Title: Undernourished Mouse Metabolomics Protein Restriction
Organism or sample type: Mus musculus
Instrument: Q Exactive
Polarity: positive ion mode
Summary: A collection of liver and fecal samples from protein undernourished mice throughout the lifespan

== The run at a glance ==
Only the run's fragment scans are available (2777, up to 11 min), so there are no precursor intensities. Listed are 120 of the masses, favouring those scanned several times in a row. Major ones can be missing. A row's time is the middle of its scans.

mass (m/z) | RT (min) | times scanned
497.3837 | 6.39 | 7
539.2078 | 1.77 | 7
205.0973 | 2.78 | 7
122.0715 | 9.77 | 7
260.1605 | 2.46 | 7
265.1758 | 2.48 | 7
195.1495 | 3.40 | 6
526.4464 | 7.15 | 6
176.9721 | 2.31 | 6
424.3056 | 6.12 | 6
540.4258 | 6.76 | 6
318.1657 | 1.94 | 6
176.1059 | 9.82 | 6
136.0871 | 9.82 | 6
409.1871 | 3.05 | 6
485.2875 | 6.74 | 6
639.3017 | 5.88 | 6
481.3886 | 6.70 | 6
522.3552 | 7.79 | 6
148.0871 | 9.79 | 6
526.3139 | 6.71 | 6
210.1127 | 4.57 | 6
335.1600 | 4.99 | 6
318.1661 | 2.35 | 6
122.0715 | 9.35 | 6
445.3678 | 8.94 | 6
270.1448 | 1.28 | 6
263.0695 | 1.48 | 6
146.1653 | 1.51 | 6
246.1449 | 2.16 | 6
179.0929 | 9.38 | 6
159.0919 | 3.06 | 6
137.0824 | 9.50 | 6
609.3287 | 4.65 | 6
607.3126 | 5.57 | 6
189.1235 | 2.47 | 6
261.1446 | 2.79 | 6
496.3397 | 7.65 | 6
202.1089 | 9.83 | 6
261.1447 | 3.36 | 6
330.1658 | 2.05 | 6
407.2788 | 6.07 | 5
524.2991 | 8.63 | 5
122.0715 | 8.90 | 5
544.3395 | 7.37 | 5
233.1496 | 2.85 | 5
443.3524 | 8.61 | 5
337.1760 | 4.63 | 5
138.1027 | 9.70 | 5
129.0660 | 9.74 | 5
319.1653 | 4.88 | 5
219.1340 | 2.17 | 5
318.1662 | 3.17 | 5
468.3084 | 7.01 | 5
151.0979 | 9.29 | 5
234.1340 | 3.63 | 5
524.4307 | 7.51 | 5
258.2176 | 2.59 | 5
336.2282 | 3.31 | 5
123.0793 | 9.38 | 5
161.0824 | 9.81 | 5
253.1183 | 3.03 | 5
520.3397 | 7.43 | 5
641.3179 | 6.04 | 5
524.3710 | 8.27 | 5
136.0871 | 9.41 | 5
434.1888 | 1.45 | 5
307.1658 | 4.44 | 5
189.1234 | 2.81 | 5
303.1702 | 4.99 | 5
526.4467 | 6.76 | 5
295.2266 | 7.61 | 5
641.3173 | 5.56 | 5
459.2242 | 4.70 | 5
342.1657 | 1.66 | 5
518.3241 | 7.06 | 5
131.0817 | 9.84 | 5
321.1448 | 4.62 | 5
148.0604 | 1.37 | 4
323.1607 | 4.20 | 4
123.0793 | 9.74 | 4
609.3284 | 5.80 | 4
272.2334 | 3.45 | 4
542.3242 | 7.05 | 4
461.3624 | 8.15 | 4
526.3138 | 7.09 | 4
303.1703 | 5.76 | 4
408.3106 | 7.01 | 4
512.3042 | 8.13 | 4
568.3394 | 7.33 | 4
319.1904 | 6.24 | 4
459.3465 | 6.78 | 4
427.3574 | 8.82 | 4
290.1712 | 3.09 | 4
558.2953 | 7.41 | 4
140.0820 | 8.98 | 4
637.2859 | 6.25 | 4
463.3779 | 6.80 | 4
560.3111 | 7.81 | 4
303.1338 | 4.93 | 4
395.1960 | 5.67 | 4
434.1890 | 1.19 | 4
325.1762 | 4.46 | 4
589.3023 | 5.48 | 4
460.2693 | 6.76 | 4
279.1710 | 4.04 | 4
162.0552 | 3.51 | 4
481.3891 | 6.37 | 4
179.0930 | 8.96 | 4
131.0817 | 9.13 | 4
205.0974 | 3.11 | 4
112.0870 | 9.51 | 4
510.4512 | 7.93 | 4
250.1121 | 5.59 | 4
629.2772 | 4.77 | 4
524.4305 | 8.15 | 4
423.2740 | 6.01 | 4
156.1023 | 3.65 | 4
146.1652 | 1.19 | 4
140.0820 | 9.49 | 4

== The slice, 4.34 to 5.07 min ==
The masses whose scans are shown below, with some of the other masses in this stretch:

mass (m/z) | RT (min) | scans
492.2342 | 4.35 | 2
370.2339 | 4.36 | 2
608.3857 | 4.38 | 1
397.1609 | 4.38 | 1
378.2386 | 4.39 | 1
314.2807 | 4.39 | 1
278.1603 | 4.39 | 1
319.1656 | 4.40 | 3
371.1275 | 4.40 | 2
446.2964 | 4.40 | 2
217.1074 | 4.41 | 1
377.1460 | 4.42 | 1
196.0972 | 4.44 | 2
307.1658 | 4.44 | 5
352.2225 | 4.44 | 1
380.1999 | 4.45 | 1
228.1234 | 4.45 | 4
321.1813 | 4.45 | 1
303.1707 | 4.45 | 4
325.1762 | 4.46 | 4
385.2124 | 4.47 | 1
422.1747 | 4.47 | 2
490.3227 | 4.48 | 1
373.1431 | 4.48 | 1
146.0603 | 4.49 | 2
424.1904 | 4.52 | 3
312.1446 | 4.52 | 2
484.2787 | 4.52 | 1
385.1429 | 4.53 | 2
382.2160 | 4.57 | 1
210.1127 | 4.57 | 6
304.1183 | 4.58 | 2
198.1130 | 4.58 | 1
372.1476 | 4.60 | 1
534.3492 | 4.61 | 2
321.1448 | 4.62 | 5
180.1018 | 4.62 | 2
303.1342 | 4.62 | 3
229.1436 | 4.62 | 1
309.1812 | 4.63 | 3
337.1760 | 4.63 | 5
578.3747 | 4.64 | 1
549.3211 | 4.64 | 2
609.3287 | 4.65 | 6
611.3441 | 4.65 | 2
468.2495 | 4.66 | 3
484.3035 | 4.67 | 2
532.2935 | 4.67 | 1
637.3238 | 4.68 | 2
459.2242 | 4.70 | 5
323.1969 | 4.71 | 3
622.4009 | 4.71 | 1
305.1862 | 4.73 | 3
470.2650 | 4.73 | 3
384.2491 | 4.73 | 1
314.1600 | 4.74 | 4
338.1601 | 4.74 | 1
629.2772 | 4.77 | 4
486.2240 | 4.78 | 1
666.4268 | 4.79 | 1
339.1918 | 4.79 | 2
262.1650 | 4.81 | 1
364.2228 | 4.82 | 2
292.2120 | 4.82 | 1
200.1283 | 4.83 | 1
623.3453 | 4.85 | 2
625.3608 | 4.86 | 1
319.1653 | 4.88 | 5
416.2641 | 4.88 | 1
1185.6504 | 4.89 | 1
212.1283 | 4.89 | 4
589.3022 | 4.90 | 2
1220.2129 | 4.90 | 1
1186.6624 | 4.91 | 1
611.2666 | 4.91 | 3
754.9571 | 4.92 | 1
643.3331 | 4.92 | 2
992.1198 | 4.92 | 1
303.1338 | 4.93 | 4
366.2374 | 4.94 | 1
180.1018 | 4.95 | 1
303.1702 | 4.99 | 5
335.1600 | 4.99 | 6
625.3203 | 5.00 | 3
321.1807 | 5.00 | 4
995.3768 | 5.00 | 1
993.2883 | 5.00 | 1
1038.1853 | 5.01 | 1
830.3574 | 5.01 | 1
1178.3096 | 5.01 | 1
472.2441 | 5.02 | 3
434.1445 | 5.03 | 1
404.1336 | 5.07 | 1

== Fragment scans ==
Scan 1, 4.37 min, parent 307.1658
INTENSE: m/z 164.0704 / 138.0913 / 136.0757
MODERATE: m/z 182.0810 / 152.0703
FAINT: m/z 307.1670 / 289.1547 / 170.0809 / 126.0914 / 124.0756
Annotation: Ion formula C16H23N2O4+; adduct and structure open. Confidence 0.99.
Peaks: 307.1670 C16H23N2O4+ precursor; 289.1547 C16H21N2O3+ (loss of H2O); 182.0810 C9H12NO3+; 170.0809 C8H12NO3+; 164.0704 C9H10NO2+; 152.0703 C8H10NO2+; 138.0913 C8H12NO+; 136.0757 C8H10NO+; 126.0914 C7H12NO+; 124.0756 C7H10NO+

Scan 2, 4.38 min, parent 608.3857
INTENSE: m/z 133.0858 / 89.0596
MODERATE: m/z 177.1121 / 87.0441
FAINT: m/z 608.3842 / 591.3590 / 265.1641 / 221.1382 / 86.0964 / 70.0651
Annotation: Ion formula C26H58NO14+; adduct and structure open. Confidence 0.99. Likely class: Organooxygen compounds.
Peaks: 608.3842 C26H58NO14+ precursor; 591.3590 C26H55O14+ (loss of NH3); 177.1121 C8H17O4+; 133.0858 C6H13O3+; 89.0596 C4H9O2+; 87.0441 C4H7O2+

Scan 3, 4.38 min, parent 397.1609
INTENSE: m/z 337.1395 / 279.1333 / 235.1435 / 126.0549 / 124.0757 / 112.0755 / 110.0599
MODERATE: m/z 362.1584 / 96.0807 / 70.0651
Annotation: Ion formula probably C18H25N2O8+. Confidence 0.59.
Peaks: 337.1395 C16H21N2O6+ (loss of C2H4O2); 279.1333 C14H19N2O4+; 235.1435 C13H19N2O2+; 126.0549 C6H8NO2+; 124.0757 C7H10NO+; 112.0755 C6H10NO+; 110.0599 C6H8NO+; 96.0807 C6H10N+; 70.0651 C4H8N+

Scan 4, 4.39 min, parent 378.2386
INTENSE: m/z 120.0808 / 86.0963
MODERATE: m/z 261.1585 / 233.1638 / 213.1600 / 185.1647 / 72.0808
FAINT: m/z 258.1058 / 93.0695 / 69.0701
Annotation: Ion C20H32N3O4+, likely [M+H]+ of C20H31N3O4; structure open. Confidence 0.98.
Chance of each structure for C20H31N3O4 [M+H]+: Ile-Phe-Val, CCC(C)C(N)C(=O)NC(Cc1ccccc1)C(=O)NC(C(=O)O)C(C)C (23%); Leu-Phe-Val, CC(C)CC(N)C(=O)NC(Cc1ccccc1)C(=O)NC(C(=O)O)C(C)C (5%); Leu-Val-Phe, CC(C)CC(N)C(=O)NC(C(=O)NC(Cc1ccccc1)C(=O)O)C(C)C (4%); none of these (68%)
Peaks: 261.1585 C15H21N2O2+; 233.1638 C14H21N2O+; 213.1600 C11H21N2O2+; 185.1647 C10H21N2O+; 120.0808 C8H10N+; 93.0695 C7H9+; 86.0963 C5H12N+; 72.0808 C4H10N+; 69.0701 C5H9+

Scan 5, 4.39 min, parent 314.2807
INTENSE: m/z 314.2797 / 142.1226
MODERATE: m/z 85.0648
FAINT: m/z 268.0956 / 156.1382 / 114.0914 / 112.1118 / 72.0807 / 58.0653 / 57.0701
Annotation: Ion C17H36N3O2+, likely [M+H]+ of C17H35N3O2; structure open. Confidence 0.94.
Peaks: 314.2797 C17H36N3O2+ precursor; 156.1382 C9H18NO+; 142.1226 C8H16NO+; 114.0914 C6H12NO+; 85.0648 C5H9O+; 57.0701 C4H9+

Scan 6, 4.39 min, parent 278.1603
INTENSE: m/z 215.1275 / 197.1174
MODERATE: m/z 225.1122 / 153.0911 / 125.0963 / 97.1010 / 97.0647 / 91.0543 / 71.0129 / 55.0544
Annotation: Ion C12H24NO6+, likely [M+NH4]+ of C12H20O6; structure open. Confidence 0.97.
Chance of each structure for C12H20O6 [M+NH4]+: O=C(O)CCCCCCCC(=O)CC(O)C(=O)O (in silico) (13%); 8-[(2S,4S)-2,4-dihydroxy-3-oxooxolan-2-yl]octanoic acid, O=C(O)CCCCCCCC1(O)OCC(O)C1=O (9%); none of these (78%)
Peaks: 225.1122 C12H17O4+ (loss of 2 H2O + NH3); 215.1275 C11H19O4+ (loss of CH5NO2); 197.1174 C11H17O3+; 153.0911 C9H13O2+; 125.0963 C8H13O+; 97.1010 C7H13+; 97.0647 C6H9O+; 91.0543 C7H7+; 71.0129 C3H3O2+; 55.0544 C4H7+

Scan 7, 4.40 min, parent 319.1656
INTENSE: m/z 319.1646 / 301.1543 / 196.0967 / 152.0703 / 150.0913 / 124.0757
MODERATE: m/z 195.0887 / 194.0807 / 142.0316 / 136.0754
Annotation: Ion C17H23N2O4+, likely [M+H]+ of C17H22N2O4; structure open. Confidence 0.76.
Peaks: 319.1646 C17H23N2O4+ precursor; 301.1543 C17H21N2O3+ (loss of H2O); 196.0967 C10H14NO3+; 195.0887 C10H13NO3+•; 194.0807 C10H12NO3+; 152.0703 C8H10NO2+; 150.0913 C9H12NO+; 136.0754 C8H10NO+; 124.0757 C7H10NO+

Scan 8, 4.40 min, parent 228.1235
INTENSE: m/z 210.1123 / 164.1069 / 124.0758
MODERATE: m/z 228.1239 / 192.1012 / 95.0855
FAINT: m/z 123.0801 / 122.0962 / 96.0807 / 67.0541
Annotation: Ion formula C11H18NO4+; adduct and structure open. Confidence 0.99.
Peaks: 228.1239 C11H18NO4+ precursor; 210.1123 C11H16NO3+ (loss of H2O); 192.1012 C11H14NO2+ (loss of 2 H2O); 164.1069 C10H14NO+ (loss of CH2O2 + H2O); 124.0758 C7H10NO+; 123.0801 C8H11O+; 122.0962 C8H12N+; 96.0807 C6H10N+; 95.0855 C7H11+; 67.0541 C5H7+

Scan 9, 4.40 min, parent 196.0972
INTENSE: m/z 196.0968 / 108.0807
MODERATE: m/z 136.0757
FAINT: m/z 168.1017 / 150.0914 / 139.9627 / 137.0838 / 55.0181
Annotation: Ion formula C10H14NO3+; adduct and structure open. Confidence 1.00.
Peaks: 196.0968 C10H14NO3+ precursor; 150.0914 C9H12NO+ (loss of CH2O2); 136.0757 C8H10NO+ (loss of C2H4O2); 108.0807 C7H10N+ (loss of C3H4O3); 55.0181 C3H3O+

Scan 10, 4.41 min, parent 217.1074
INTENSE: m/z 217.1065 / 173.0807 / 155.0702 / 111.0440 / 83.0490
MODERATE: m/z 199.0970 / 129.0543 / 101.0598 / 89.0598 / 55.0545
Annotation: Ion formula C10H17O5+; adduct and structure open. Confidence 0.99.
Peaks: 217.1065 C10H17O5+ precursor; 199.0970 C10H15O4+ (loss of H2O); 173.0807 C8H13O4+ (loss of C2H4O); 155.0702 C8H11O3+ (loss of C2H6O2); 129.0543 C6H9O3+ (loss of C4H8O2); 111.0440 C6H7O2+; 101.0598 C5H9O2+; 89.0598 C4H9O2+; 83.0490 C5H7O+; 55.0545 C4H7+

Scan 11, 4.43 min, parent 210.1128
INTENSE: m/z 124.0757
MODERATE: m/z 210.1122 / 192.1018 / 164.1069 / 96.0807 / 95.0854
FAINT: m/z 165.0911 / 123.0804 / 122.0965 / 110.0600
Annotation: Ion formula C11H16NO3+; adduct and structure open. Confidence 1.00.
Peaks: 210.1122 C11H16NO3+ precursor; 192.1018 C11H14NO2+ (loss of H2O); 165.0911 C10H13O2+ (loss of CH3NO); 164.1069 C10H14NO+ (loss of CH2O2); 124.0757 C7H10NO+ (loss of C4H6O2); 123.0804 C8H11O+ (loss of C3H5NO2); 122.0965 C8H12N+ (loss of C3H4O3); 110.0600 C6H8NO+; 96.0807 C6H10N+; 95.0854 C7H11+

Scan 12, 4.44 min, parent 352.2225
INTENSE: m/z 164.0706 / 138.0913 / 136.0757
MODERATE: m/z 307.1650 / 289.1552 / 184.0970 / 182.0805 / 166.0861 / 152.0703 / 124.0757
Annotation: Ion formula probably C18H30N3O4+. Confidence 0.53.
Peaks: 307.1650 C16H23N2O4+ (loss of C2H7N); 289.1552 C16H21N2O3+; 184.0970 C9H14NO3+; 182.0805 C9H12NO3+; 166.0861 C9H12NO2+; 164.0706 C9H10NO2+; 152.0703 C8H10NO2+; 138.0913 C8H12NO+; 136.0757 C8H10NO+; 124.0757 C7H10NO+

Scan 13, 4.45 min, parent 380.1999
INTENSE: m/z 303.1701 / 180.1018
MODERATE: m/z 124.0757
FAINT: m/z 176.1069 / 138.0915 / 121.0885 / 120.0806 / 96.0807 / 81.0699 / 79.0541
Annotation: Ranked ion formulas (unconfirmed): C19H30N3O3S+, score 0.54. If right, neutral C19H29N3O3S, [M+H]+. Assuming C19H30N3O3S+: assigned ions: 303.1701 C17H23N2O3+, 180.1018 C10H14NO2+, 138.0915 C8H12NO+, 124.0757 C7H10NO+, 120.0806 C8H10N+, 96.0807 C6H10N+.

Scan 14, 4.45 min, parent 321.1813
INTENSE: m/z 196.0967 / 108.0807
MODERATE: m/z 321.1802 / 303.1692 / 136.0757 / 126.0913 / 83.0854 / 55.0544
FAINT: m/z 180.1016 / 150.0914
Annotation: Ion formula probably C17H25N2O4+. Confidence 0.81.
Peaks: 321.1802 C17H25N2O4+ precursor; 303.1692 C17H23N2O3+ (loss of H2O); 196.0967 C10H14NO3+; 180.1016 C10H14NO2+; 150.0914 C9H12NO+; 136.0757 C8H10NO+; 126.0913 C7H12NO+; 108.0807 C7H10N+; 83.0854 C6H11+; 55.0544 C4H7+

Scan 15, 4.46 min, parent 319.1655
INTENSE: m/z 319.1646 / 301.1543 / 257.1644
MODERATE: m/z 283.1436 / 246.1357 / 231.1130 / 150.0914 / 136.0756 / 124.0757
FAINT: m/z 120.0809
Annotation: Ion C17H23N2O4+, likely [M+H]+ of C17H22N2O4; structure open. Confidence 0.88.
Peaks: 319.1646 C17H23N2O4+ precursor; 301.1543 C17H21N2O3+ (loss of H2O); 283.1436 C17H19N2O2+ (loss of 2 H2O); 257.1644 C16H21N2O+ (loss of CH2O3); 246.1357 C14H18N2O2+•; 231.1130 C13H15N2O2+ (loss of C4H8O2); 150.0914 C9H12NO+; 136.0756 C8H10NO+; 124.0757 C7H10NO+; 120.0809 C8H10N+

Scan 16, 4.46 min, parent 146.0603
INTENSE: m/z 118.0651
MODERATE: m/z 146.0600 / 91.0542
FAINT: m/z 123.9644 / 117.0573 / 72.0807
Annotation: Ion formula C9H8NO+; adduct and structure open. Confidence 1.00.
Peaks: 146.0600 C9H8NO+ precursor; 118.0651 C8H8N+ (loss of CO); 91.0542 C7H7+ (loss of C2HNO)

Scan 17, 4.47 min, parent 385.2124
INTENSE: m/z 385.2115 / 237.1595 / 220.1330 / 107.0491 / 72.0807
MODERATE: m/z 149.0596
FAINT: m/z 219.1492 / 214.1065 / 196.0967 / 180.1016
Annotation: Ion formula C22H29N2O4+; adduct and structure open. Confidence 0.98.
Peaks: 385.2115 C22H29N2O4+ precursor; 237.1595 C13H21N2O2+; 220.1330 C13H18NO2+; 196.0967 C10H14NO3+; 180.1016 C10H14NO2+; 149.0596 C9H9O2+; 107.0491 C7H7O+; 72.0807 C4H10N+

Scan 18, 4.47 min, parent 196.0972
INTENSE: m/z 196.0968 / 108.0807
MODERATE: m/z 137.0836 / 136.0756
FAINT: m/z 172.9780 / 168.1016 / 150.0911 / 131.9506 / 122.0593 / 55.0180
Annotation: Ion formula C10H14NO3+; adduct and structure open. Confidence 1.00.
Peaks: 196.0968 C10H14NO3+ precursor; 168.1016 C9H14NO2+ (loss of CO); 150.0911 C9H12NO+ (loss of CH2O2); 137.0836 C8H11NO+•; 136.0756 C8H10NO+ (loss of C2H4O2); 122.0593 C7H8NO+ (loss of C3H6O2); 108.0807 C7H10N+ (loss of C3H4O3)

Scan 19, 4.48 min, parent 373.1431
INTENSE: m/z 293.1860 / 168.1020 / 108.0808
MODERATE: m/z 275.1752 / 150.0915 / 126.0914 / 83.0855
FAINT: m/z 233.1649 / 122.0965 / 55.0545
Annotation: Neutral losses: SO3 to 293.1860. Ranked ion formulas (unconfirmed): C16H25N2O6S+, score 0.71. If right, neutral C16H24N2O6S, [M+H]+. Assuming C16H25N2O6S+: assigned ions: 293.1860 C16H25N2O3+, 275.1752 C16H23N2O2+, 168.1020 C9H14NO2+, 150.0915 C9H12NO+, 126.0914 C7H12NO+, 108.0808 C7H10N+, 83.0855 C6H11+, 55.0545 C4H7+.

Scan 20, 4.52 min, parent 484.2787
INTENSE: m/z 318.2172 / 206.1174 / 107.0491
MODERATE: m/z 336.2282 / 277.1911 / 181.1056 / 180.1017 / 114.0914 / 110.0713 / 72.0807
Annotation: Tentatively CC(=O)NCCCCN(CCCNC(=O)CCc1ccc(O)cc1)C(=O)CCc1ccc(O)cc1 (C27H37N3O5, [M+H]+). Confidence 0.62.
Chance of each structure for C27H37N3O5 [M+H]+: CC(=O)NCCCCN(CCCNC(=O)CCc1ccc(O)cc1)C(=O)CCc1ccc(O)cc1 (62%); none of these (38%)
Peaks: 336.2282 C18H30N3O3+; 318.2172 C18H28N3O2+; 277.1911 C16H25N2O2+; 206.1174 C12H16NO2+; 180.1017 C10H14NO2+; 114.0914 C6H12NO+; 110.0713 C5H8N3+; 107.0491 C7H7O+; 72.0807 C4H10N+

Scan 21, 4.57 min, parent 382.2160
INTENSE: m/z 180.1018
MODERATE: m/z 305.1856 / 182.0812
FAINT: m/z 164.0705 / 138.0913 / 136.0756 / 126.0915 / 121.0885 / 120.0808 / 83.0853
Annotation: Ranked ion formulas (unconfirmed): C19H32N3O3S+, score 0.81. If right, neutral C19H31N3O3S, [M+H]+. Assuming C19H32N3O3S+: assigned ions: 305.1856 C17H25N2O3+, 182.0812 C9H12NO3+, 180.1018 C10H14NO2+, 164.0705 C9H10NO2+, 138.0913 C8H12NO+, 136.0756 C8H10NO+, 120.0808 C8H10N+.

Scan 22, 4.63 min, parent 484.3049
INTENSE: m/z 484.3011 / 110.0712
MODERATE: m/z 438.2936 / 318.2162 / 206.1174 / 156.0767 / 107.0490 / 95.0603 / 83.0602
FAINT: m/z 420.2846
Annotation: Fragments with one fitting formula: 156.0767 C6H10N3O2+, 110.0712 C5H8N3+, 107.0490 C7H7O+, 95.0603 C5H7N2+, 83.0602 C4H7N2+. Commonly read as 110.0712 (histidine immonium), though other structures fit.

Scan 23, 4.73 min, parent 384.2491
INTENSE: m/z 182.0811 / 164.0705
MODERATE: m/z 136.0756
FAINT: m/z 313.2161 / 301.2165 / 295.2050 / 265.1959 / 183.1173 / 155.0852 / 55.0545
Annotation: Fragments with one fitting formula: 155.0852 C12H11+, 136.0756 C8H10NO+. Commonly read as 136.0756 (tyrosine immonium), though other structures fit. Ranked ion formulas (unconfirmed): C19H34N3O5+, score 0.42.

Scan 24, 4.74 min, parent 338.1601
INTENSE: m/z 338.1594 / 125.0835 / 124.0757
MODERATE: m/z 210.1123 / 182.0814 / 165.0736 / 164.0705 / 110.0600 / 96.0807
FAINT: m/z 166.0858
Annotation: Ion C17H24NO6+, likely [M+H]+ of C17H23NO6; structure open. Confidence 0.82.
Peaks: 338.1594 C17H24NO6+ precursor; 210.1123 C11H16NO3+; 182.0814 C9H12NO3+; 166.0858 C9H12NO2+; 164.0705 C9H10NO2+; 124.0757 C7H10NO+; 110.0600 C6H8NO+; 96.0807 C6H10N+

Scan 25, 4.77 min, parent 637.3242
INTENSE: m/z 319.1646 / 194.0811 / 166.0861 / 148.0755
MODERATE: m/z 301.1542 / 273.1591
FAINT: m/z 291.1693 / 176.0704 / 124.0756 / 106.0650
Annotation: Ion formula probably C34H45N4O8+. Confidence 0.51.
Peaks: 319.1646 C17H23N2O4+; 301.1542 C17H21N2O3+; 291.1693 C16H23N2O3+; 273.1591 C16H21N2O2+; 194.0811 C10H12NO3+; 176.0704 C10H10NO2+; 166.0861 C9H12NO2+; 148.0755 C9H10NO+; 124.0756 C7H10NO+; 106.0650 C7H8N+

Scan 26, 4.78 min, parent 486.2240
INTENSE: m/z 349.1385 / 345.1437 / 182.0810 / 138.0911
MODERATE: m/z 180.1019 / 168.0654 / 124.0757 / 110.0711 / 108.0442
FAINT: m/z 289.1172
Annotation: Ion formula probably C25H32N3O7+. This scan alone may not settle the call. Confidence 0.78.
Peaks: 349.1385 C17H21N2O6+; 345.1437 C18H21N2O5+; 289.1172 C15H17N2O4+; 182.0810 C9H12NO3+; 180.1019 C10H14NO2+; 168.0654 C8H10NO3+; 138.0911 C8H12NO+; 124.0757 C7H10NO+; 110.0711 C5H8N3+; 108.0442 C6H6NO+

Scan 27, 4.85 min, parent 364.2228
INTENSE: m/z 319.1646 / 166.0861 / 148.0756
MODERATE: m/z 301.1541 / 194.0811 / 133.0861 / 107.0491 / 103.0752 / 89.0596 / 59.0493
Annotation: Neutral losses: C2H7N to 319.1646. Ranked ion formulas (unconfirmed): C19H30N3O4+, score 0.76. If right, neutral C19H29N3O4, [M+H]+. Assuming C19H30N3O4+: assigned ions: 319.1646 C17H23N2O4+, 301.1541 C17H21N2O3+, 194.0811 C10H12NO3+, 166.0861 C9H12NO2+, 148.0756 C9H10NO+, 107.0491 C7H7O+, 103.0752 C5H11O2+, 59.0493 C3H7O+.

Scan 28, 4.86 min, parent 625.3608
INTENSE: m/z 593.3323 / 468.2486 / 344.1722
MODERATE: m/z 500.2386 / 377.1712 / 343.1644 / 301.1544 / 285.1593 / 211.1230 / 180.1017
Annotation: Neutral losses: CH4O to 593.3323.

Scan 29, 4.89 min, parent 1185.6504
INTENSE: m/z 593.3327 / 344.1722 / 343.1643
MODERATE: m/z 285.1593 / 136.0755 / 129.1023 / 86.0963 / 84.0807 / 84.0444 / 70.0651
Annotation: Fragments with one fitting formula: 136.0755 C8H10NO+, 129.1023 C6H13N2O+, 86.0963 C5H12N+, 84.0807 C5H10N+, 84.0444 C4H6NO+, 70.0651 C4H8N+. Commonly read as 86.0963 (leucine or isoleucine immonium), 84.0807 (lysine or pipecolate immonium), 70.0651 (proline immonium), though other structures fit.

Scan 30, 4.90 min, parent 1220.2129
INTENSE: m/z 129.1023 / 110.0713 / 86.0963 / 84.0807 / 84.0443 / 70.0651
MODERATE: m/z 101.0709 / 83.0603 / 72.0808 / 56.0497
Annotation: Fragments with one fitting formula: 129.1023 C6H13N2O+, 110.0713 C5H8N3+, 101.0709 C4H9N2O+, 86.0963 C5H12N+, 84.0807 C5H10N+, 84.0443 C4H6NO+, 83.0603 C4H7N2+, 72.0808 C4H10N+, 70.0651 C4H8N+, 56.0497 C3H6N+. Commonly read as 110.0713 (histidine immonium), 86.0963 (leucine or isoleucine immonium), 84.0807 (lysine or pipecolate immonium), though other structures fit.

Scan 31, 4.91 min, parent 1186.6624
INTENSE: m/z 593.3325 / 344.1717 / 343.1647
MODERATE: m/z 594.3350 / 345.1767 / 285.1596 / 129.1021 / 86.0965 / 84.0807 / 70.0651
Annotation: Ion formula probably C59H88N13O13+. Confidence 0.56.
Peaks: 343.1647 C19H23N2O4+; 285.1596 C17H21N2O2+; 129.1021 C6H13N2O+; 86.0965 C5H12N+; 84.0807 C5H10N+; 70.0651 C4H8N+

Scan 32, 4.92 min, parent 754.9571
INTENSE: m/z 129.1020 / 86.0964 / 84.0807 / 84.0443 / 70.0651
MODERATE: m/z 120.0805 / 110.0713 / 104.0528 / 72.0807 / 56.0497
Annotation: Fragments with one fitting formula: 129.1020 C6H13N2O+, 120.0805 C8H10N+, 110.0713 C5H8N3+, 86.0964 C5H12N+, 84.0807 C5H10N+, 84.0443 C4H6NO+, 72.0807 C4H10N+, 70.0651 C4H8N+, 56.0497 C3H6N+. Commonly read as 120.0805 (phenylalanine immonium), 110.0713 (histidine immonium), 86.0964 (leucine or isoleucine immonium), though other structures fit.

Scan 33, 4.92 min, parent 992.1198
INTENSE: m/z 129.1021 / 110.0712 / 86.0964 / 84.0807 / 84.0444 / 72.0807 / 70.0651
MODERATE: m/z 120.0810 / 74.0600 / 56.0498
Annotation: Fragments with one fitting formula: 129.1021 C6H13N2O+, 120.0810 C8H10N+, 110.0712 C5H8N3+, 86.0964 C5H12N+, 84.0807 C5H10N+, 84.0444 C4H6NO+, 74.0600 C3H8NO+, 72.0807 C4H10N+, 70.0651 C4H8N+, 56.0498 C3H6N+. Commonly read as 120.0810 (phenylalanine immonium), 110.0712 (histidine immonium), 86.0964 (leucine or isoleucine immonium), though other structures fit.

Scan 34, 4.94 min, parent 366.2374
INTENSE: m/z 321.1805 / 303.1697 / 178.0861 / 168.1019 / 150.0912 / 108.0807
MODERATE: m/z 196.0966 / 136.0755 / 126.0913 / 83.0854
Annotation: Neutral losses: C2H7N to 321.1805. Fragments with one fitting formula: 150.0912 C9H12NO+, 136.0755 C8H10NO+, 126.0913 C7H12NO+, 108.0807 C7H10N+, 83.0854 C6H11+. Commonly read as 136.0755 (tyrosine immonium), though other structures fit. Ranked ion formulas (unconfirmed): C19H32N3O4+, score 0.09.

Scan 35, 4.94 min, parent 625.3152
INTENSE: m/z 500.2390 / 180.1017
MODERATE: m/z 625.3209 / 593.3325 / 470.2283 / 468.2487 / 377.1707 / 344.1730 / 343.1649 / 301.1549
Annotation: Unknown.

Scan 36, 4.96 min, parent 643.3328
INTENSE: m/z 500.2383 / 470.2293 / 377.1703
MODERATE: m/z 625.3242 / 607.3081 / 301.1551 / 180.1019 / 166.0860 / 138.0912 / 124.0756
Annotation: Ion formula probably C33H47N4O9+. Another ion of the same compound would help confirm this. Confidence 0.63.
Peaks: 625.3242 C33H45N4O8+ (loss of H2O); 500.2383 C26H34N3O7+; 470.2293 C25H32N3O6+; 377.1703 C19H25N2O6+; 301.1551 C17H21N2O3+; 180.1019 C10H14NO2+; 166.0860 C9H12NO2+; 138.0912 C8H12NO+; 124.0756 C7H10NO+

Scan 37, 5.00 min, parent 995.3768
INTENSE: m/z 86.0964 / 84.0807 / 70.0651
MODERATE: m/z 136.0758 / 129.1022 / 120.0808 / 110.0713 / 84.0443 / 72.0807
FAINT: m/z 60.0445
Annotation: Fragments with one fitting formula: 136.0758 C8H10NO+, 129.1022 C6H13N2O+, 120.0808 C8H10N+, 110.0713 C5H8N3+, 86.0964 C5H12N+, 84.0807 C5H10N+, 84.0443 C4H6NO+, 72.0807 C4H10N+, 70.0651 C4H8N+, 60.0445 C2H6NO+. Commonly read as 110.0713 (histidine immonium), 86.0964 (leucine or isoleucine immonium), 84.0807 (lysine or pipecolate immonium), though other structures fit.

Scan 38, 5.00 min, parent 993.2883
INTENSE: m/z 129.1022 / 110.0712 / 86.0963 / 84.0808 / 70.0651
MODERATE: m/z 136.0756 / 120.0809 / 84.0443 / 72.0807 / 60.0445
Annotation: Fragments with one fitting formula: 136.0756 C8H10NO+, 129.1022 C6H13N2O+, 120.0809 C8H10N+, 110.0712 C5H8N3+, 86.0963 C5H12N+, 84.0808 C5H10N+, 84.0443 C4H6NO+, 72.0807 C4H10N+, 70.0651 C4H8N+, 60.0445 C2H6NO+. Commonly read as 136.0756 (tyrosine immonium), 120.0809 (phenylalanine immonium), 110.0712 (histidine immonium), though other structures fit.

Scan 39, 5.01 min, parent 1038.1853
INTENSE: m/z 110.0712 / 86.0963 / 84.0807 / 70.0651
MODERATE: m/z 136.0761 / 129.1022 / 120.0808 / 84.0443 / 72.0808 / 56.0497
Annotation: Fragments with one fitting formula: 136.0761 C8H10NO+, 129.1022 C6H13N2O+, 120.0808 C8H10N+, 110.0712 C5H8N3+, 86.0963 C5H12N+, 84.0807 C5H10N+, 84.0443 C4H6NO+, 72.0808 C4H10N+, 70.0651 C4H8N+, 56.0497 C3H6N+. Commonly read as 136.0761 (tyrosine immonium), 120.0808 (phenylalanine immonium), 110.0712 (histidine immonium), though other structures fit.

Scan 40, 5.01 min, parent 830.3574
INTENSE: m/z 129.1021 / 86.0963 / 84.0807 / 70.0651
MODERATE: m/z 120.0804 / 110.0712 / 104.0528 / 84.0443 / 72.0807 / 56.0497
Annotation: Fragments with one fitting formula: 129.1021 C6H13N2O+, 120.0804 C8H10N+, 110.0712 C5H8N3+, 86.0963 C5H12N+, 84.0807 C5H10N+, 84.0443 C4H6NO+, 72.0807 C4H10N+, 70.0651 C4H8N+, 56.0497 C3H6N+. Commonly read as 120.0804 (phenylalanine immonium), 110.0712 (histidine immonium), 86.0963 (leucine or isoleucine immonium), though other structures fit.

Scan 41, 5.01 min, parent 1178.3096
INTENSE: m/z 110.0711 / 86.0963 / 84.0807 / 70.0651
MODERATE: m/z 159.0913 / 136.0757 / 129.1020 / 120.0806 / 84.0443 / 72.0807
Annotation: Fragments with one fitting formula: 159.0913 C10H11N2+, 136.0757 C8H10NO+, 129.1020 C6H13N2O+, 120.0806 C8H10N+, 110.0711 C5H8N3+, 86.0963 C5H12N+, 84.0807 C5H10N+, 84.0443 C4H6NO+, 72.0807 C4H10N+, 70.0651 C4H8N+. Commonly read as 159.0913 (tryptophan immonium), 136.0757 (tyrosine immonium), 110.0711 (histidine immonium), though other structures fit.

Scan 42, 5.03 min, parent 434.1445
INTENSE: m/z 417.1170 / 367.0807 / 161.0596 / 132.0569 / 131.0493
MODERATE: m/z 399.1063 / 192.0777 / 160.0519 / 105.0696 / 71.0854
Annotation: [M+NH4]+ of C21H20O9; a weak lead is Cleomiscosin C, COc1cc(C2Oc3c(OC)cc4ccc(=O)oc4c3OC2CO)cc(OC)c1O or something close to it. Confidence 0.51.
Chance of each structure for C21H20O9 [M+NH4]+: Cleomiscosin C, COc1cc(C2Oc3c(OC)cc4ccc(=O)oc4c3OC2CO)cc(OC)c1O (21%); Clemiscosin D, COc1cc(C2Oc3c(c(OC)cc4ccc(=O)oc34)OC2CO)cc(OC)c1O (6%); none of these (73%)
Peaks: 417.1170 C21H21O9+ (loss of NH3); 399.1063 C21H19O8+ (loss of H2O + NH3); 367.0807 C20H15O7+; 192.0777 C11H12O3+•; 161.0596 C10H9O2+; 160.0519 C10H8O2+•; 132.0569 C9H8O+•; 131.0493 C9H7O+; 105.0696 C8H9+; 71.0854 C5H11+

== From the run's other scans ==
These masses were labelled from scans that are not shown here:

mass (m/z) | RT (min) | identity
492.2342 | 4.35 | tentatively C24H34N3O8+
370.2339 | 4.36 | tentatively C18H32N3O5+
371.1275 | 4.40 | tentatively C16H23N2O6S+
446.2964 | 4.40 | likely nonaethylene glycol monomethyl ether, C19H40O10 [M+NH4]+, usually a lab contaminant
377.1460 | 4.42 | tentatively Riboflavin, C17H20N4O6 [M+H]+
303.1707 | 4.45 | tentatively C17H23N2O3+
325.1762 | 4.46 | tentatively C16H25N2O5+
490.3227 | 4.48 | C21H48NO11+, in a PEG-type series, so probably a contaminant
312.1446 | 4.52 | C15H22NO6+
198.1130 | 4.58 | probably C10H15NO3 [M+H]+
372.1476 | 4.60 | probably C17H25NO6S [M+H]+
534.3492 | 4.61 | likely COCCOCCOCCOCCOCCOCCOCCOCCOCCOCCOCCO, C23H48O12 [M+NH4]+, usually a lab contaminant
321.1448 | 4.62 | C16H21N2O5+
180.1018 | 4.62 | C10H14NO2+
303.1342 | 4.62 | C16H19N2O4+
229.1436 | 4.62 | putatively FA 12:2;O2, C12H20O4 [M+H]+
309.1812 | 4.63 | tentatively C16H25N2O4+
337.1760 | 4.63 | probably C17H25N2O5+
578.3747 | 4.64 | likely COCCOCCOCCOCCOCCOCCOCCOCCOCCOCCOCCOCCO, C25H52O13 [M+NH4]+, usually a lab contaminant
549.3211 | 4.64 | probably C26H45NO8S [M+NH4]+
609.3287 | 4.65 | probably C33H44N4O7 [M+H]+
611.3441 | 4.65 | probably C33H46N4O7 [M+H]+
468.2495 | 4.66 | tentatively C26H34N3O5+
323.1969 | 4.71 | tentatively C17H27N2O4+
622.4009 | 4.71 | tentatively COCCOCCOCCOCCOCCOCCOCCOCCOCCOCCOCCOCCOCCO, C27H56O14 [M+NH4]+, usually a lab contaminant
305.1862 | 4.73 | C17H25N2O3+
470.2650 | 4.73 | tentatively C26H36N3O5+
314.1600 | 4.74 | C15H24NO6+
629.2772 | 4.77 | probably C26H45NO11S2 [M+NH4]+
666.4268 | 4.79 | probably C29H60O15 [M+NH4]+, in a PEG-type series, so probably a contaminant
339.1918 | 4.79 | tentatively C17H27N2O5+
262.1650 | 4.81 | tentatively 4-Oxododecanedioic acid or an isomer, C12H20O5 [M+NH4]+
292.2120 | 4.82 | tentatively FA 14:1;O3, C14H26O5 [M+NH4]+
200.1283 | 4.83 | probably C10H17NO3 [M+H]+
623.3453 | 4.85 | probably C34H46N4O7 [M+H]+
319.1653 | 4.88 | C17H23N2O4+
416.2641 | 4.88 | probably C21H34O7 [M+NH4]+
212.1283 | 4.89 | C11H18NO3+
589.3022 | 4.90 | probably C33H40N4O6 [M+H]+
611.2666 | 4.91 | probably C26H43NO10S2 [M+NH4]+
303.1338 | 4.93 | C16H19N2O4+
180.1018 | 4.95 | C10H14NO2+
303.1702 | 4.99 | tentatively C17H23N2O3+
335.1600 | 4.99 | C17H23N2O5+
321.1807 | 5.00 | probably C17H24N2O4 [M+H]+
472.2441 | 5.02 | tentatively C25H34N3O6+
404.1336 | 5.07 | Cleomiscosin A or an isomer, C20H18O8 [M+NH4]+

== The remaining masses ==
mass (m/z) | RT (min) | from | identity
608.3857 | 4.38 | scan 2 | C26H58NO14+
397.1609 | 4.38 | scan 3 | tentatively C18H25N2O8+
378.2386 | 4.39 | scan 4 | probably C20H31N3O4 [M+H]+
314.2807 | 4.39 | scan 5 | probably C17H35N3O2 [M+H]+
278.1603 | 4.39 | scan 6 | probably C12H20O6 [M+NH4]+
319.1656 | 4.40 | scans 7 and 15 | probably C17H22N2O4 [M+H]+
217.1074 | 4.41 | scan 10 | C10H17O5+
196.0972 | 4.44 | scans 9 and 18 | C10H14NO3+
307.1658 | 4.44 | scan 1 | C16H23N2O4+
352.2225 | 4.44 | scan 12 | tentatively C18H30N3O4+
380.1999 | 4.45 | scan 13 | unknown
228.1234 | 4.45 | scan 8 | C11H18NO4+
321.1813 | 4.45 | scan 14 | tentatively C17H25N2O4+
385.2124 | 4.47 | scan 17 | C22H29N2O4+
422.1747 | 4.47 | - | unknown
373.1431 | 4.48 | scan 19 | unknown
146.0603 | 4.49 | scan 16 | C9H8NO+
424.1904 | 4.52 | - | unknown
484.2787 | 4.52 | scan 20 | tentatively CC(=O)NCCCCN(CCCNC(=O)CCc1ccc(O)cc1)C(=O)CCc1ccc(O)cc1, C27H37N3O5 [M+H]+
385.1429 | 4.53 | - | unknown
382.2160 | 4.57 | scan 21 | unknown
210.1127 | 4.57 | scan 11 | C11H16NO3+
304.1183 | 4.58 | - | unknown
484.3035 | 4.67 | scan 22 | unknown
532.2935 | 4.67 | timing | probably [M+H]+ of the molecule that gives 549.3211 (C26H45NO8S)
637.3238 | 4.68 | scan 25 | tentatively C34H45N4O8+
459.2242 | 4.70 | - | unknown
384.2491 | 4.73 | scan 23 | unknown
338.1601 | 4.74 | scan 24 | probably C17H23NO6 [M+H]+
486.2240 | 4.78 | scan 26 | tentatively C25H32N3O7+
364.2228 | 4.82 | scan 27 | unknown
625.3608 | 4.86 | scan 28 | unknown
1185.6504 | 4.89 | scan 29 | unknown
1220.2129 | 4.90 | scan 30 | unknown
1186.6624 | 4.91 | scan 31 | tentatively C59H88N13O13+
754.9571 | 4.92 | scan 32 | unknown
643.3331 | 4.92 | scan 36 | tentatively C33H47N4O9+
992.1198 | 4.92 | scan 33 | unknown
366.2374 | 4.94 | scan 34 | unknown
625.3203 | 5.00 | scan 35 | unknown
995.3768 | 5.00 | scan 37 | unknown
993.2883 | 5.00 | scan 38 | unknown
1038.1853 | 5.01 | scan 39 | unknown
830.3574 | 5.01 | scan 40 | unknown
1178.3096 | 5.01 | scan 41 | unknown
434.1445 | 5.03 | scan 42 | tentatively Cleomiscosin C or an isomer, C21H20O9 [M+NH4]+

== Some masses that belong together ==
- At 4.64 min, 2 masses probably come from one molecule, C26H45NO8S: 549.3211 [M+NH4]+ and 532.2935 [M+H]+.